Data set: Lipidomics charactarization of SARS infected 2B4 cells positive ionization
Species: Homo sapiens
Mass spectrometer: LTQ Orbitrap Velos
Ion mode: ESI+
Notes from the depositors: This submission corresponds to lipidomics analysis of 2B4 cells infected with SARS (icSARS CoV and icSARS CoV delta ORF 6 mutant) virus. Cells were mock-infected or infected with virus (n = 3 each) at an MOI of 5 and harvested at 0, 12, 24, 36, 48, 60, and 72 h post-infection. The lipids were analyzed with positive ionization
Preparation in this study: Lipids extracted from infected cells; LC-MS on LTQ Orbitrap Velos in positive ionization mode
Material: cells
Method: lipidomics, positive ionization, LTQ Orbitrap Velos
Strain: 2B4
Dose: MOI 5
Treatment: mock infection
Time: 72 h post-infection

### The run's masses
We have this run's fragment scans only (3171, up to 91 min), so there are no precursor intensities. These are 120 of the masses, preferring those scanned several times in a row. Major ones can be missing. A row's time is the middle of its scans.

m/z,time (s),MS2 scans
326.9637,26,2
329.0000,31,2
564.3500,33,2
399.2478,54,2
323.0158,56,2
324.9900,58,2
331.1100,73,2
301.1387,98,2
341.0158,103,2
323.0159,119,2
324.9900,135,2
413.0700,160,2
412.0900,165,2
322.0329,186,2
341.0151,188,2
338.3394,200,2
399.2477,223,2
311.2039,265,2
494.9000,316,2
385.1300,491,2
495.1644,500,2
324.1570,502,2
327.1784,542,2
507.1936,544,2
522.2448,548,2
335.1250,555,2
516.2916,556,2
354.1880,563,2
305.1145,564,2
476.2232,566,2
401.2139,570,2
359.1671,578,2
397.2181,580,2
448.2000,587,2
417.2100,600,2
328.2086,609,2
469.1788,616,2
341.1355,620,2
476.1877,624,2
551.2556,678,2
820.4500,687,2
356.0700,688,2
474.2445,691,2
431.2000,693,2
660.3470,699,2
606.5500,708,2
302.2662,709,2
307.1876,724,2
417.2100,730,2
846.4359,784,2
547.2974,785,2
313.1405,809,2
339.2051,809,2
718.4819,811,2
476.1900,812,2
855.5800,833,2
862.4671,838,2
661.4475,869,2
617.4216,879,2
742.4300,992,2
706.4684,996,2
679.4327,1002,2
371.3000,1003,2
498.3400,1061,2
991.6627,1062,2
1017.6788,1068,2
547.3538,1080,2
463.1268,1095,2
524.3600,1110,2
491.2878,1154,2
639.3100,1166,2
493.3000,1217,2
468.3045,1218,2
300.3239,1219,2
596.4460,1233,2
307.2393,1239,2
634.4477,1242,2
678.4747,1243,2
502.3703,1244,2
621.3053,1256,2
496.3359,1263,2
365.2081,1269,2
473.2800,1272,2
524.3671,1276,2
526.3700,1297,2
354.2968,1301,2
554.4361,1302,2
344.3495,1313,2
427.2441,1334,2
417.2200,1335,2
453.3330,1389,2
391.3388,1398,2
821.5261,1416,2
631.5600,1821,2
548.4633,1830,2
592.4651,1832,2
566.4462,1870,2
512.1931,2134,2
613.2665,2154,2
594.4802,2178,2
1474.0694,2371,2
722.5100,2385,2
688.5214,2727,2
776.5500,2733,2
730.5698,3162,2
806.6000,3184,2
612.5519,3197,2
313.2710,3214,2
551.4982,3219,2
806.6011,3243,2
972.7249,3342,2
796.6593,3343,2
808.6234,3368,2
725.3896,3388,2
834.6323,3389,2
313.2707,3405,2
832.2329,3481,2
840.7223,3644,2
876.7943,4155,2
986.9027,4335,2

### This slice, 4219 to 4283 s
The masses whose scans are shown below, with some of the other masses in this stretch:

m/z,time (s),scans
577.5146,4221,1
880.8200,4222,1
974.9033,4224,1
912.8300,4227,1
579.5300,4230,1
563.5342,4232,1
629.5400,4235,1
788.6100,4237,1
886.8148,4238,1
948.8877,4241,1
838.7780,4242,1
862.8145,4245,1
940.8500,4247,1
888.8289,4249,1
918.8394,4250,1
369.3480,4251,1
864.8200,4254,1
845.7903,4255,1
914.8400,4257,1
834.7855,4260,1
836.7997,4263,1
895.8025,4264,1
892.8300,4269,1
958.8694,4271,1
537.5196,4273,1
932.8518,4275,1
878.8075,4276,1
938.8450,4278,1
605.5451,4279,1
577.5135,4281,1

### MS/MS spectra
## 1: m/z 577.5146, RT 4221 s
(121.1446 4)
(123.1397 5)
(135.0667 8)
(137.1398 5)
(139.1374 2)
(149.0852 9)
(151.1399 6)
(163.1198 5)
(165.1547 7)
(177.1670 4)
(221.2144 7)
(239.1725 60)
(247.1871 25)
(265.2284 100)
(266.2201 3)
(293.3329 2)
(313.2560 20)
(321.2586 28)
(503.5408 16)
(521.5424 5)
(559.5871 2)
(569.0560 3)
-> Composition C37H69O4+; not identified further. A better scan would help confirm this.

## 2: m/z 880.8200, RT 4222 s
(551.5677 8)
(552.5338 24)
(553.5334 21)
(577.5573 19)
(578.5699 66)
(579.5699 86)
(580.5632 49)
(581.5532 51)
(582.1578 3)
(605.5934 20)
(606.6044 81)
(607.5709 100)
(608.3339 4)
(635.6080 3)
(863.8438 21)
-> Best ion formula, uncertain: C55H108NO6+. What was isolated is the M+2 isotope of that ion.

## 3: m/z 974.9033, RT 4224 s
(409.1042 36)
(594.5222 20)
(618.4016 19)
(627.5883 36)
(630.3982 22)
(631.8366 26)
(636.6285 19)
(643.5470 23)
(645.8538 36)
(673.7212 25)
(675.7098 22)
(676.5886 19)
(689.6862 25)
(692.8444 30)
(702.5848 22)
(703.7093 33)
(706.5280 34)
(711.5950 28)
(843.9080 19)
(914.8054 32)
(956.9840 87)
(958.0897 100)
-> Best ion formula, uncertain: C62H120NO6+.

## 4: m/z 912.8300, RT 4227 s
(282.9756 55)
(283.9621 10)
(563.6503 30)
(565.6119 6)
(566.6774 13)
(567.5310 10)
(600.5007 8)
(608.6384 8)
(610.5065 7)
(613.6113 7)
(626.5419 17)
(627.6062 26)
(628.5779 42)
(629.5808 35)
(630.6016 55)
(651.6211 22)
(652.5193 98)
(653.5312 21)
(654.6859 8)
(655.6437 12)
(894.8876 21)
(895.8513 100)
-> Best ion formula, uncertain: C59H110NO5+. A better scan would help confirm this.

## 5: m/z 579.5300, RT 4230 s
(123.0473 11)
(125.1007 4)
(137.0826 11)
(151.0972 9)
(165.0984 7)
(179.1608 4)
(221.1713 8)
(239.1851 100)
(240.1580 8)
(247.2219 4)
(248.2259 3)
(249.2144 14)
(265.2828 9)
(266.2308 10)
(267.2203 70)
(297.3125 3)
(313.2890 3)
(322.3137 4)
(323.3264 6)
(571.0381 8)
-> Composition C37H71O4+; not identified further. A better scan would help confirm this.

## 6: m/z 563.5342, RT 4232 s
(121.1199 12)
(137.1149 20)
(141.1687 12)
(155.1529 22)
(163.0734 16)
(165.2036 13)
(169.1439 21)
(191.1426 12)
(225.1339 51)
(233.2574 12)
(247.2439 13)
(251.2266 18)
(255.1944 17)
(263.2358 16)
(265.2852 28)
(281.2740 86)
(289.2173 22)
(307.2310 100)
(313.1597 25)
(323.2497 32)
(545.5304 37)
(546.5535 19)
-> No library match. Formula: undetermined. By mass alone: 155.1529 C9H19N2+.

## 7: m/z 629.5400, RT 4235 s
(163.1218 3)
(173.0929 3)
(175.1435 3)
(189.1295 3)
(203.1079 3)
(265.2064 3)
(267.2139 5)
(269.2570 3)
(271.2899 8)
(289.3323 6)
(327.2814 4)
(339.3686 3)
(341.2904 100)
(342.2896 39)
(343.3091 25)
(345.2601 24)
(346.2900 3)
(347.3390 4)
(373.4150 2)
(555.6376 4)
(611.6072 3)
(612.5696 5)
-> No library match. Formula candidates: C36H73N2O6+ 0.14.

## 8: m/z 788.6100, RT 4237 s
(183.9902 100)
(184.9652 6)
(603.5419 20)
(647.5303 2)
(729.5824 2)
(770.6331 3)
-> Best ion formula, uncertain: C44H87NO8P+. A better scan would help confirm this.
Peak formulas, by exact mass: 183.9902: C7H5O4P+• | 603.5419: C36H76O4P+ (loss of C8H11NO4)

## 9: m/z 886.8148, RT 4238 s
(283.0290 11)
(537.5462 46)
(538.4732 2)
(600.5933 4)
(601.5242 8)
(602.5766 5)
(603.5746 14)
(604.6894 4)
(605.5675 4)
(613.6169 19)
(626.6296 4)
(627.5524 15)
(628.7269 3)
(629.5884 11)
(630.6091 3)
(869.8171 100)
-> Best ion formula, uncertain: C57H108NO5+.

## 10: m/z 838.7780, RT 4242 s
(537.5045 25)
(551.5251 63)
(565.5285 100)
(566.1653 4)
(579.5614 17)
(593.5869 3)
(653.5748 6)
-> Composition C52H104NO6+; not identified further. A better scan would help confirm this.

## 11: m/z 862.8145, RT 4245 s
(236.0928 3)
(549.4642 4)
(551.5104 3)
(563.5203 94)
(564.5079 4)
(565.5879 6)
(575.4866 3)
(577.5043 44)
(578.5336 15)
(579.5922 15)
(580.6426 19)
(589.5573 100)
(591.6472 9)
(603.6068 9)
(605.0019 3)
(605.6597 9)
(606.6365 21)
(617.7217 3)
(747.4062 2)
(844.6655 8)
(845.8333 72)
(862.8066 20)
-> Best ion formula, uncertain: C55H108NO5+.

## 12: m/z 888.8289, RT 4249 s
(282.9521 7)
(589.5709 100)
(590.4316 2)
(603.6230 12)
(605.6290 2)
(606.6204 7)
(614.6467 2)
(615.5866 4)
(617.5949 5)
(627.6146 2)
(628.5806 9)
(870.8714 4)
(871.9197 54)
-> Best ion formula, uncertain: C57H110NO5+. A better scan would help confirm this.

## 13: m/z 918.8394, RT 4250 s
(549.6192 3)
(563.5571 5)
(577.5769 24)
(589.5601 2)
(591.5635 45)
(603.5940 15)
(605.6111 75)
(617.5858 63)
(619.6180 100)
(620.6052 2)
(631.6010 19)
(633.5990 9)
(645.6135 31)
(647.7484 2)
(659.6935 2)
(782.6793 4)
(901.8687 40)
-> Composition C58H112NO6+; not identified further. A better scan would help confirm this.

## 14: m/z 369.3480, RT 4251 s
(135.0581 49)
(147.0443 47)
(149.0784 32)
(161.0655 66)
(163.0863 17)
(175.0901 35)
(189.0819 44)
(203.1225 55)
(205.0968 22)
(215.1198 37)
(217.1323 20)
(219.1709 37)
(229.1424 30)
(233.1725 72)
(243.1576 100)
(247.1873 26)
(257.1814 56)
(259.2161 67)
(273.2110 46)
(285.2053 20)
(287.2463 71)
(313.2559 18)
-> Best ion formula, uncertain: C27H45+. A better scan would help confirm this. Much of the strong signal is not assigned to this ion.

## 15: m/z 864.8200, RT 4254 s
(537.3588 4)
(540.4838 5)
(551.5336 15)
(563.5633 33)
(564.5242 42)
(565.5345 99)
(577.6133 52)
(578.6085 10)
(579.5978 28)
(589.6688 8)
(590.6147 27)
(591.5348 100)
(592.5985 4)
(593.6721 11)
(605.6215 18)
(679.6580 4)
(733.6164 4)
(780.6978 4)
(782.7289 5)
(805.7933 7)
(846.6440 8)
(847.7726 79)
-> Best ion formula, uncertain: C55H108NO5+. What was isolated is the M+2 isotope of that ion.

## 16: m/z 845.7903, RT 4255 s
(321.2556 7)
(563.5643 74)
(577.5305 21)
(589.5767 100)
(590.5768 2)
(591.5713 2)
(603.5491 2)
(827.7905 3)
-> Best ion formula, uncertain: C55H105O5+. Another ion of the same compound would help confirm this.

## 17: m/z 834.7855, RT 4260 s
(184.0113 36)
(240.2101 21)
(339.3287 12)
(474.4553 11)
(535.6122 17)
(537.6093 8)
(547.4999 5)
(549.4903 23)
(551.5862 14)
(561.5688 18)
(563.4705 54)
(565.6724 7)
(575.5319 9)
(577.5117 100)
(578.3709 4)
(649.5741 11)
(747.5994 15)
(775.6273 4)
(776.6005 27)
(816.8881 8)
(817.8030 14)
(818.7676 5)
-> Best ion formula, uncertain: C53H104NO5+.

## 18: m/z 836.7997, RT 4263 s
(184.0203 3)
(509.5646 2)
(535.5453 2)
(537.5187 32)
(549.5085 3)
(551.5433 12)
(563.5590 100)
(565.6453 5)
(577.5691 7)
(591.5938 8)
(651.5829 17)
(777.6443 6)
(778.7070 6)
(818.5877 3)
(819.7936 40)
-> Best ion formula, uncertain: C53H106NO5+. A better scan would help confirm this.
Peak formulas, by exact mass: 537.5187: C35H69O3+

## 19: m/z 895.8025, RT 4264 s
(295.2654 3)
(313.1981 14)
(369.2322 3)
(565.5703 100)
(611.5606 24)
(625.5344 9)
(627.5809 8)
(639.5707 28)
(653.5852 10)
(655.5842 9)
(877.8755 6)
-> Composition C59H107O5+; not identified further. A better scan would help confirm this.

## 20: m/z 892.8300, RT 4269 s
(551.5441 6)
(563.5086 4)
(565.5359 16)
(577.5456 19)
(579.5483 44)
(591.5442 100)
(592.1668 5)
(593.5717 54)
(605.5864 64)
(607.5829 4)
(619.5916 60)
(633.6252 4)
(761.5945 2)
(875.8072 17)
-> Best ion formula, uncertain: C56H110NO6+. A better scan would help confirm this.

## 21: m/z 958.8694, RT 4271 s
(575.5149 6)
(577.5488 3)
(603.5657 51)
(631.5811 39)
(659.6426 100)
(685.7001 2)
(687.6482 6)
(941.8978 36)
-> Best ion formula, uncertain: C61H116NO6+.

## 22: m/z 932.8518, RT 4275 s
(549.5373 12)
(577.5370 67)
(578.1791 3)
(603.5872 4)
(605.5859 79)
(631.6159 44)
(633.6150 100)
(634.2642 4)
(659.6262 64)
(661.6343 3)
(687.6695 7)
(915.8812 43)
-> Composition C59H114NO6+; not identified further. A better scan would help confirm this.
Peak formulas, by exact mass: 633.6150: C42H81O3+ | 659.6262: C44H83O3+

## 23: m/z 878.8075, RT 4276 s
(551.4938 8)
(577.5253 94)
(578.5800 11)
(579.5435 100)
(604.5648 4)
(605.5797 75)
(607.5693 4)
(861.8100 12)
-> Best ion formula, uncertain: C55H108NO6+. A better scan would help confirm this.

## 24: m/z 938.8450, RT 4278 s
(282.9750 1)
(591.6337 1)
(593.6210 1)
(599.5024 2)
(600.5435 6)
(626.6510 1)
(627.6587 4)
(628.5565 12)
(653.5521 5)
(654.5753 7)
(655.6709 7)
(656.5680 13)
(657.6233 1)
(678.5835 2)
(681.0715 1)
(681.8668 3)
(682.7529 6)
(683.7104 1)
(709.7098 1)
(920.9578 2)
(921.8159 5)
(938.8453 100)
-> Best ion formula, uncertain: C61H112NO5+. Another ion of the same compound would help confirm this.

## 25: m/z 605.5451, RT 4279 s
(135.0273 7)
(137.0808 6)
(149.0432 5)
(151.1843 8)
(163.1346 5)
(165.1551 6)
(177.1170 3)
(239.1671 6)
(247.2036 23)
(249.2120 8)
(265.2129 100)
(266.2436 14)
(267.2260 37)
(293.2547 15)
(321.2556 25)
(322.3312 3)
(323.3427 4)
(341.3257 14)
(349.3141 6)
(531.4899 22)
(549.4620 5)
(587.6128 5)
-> Best ion formula, uncertain: C39H73O4+.

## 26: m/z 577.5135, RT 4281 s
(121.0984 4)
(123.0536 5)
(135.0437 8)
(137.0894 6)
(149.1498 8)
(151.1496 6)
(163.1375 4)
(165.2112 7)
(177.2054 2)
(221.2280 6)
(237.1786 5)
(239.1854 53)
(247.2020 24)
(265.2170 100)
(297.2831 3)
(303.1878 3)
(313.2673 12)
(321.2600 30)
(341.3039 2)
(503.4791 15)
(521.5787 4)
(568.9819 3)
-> Best ion formula, uncertain: C37H69O4+. A better scan would help confirm this.

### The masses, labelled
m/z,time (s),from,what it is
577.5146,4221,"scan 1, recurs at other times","probably C37H69O4+ (perhaps background, or a peak's tail)"
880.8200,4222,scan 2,perhaps an isotope peak of C55H108NO6+
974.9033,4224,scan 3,tentatively C62H120NO6+
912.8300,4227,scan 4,tentatively C59H110NO5+
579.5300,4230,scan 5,probably C37H71O4+
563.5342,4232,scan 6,unknown
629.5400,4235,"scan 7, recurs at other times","unknown (perhaps background, or a peak's tail)"
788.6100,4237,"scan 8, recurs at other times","tentatively C44H87NO8P+ (perhaps background, or a peak's tail)"
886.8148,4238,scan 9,tentatively C57H108NO5+
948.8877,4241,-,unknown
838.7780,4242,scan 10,probably C52H104NO6+
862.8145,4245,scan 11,tentatively C55H108NO5+
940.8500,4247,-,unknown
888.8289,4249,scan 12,tentatively C57H110NO5+
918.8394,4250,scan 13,probably C58H112NO6+
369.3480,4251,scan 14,tentatively C27H45+ (the spectrum may be mixed)
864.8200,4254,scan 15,perhaps an isotope peak of C55H108NO5+
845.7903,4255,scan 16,tentatively C55H105O5+
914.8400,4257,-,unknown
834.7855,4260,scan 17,tentatively C53H104NO5+
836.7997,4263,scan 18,tentatively C53H106NO5+
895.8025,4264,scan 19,probably C59H107O5+
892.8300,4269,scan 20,tentatively C56H110NO6+
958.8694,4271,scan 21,tentatively C61H116NO6+
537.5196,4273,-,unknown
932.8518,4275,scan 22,probably C59H114NO6+
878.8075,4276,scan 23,tentatively C55H108NO6+
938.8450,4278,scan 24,tentatively C61H112NO5+
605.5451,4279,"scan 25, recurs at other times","tentatively C39H73O4+ (perhaps background, or a peak's tail)"
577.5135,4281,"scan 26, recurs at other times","tentatively C37H69O4+ (perhaps background, or a peak's tail)"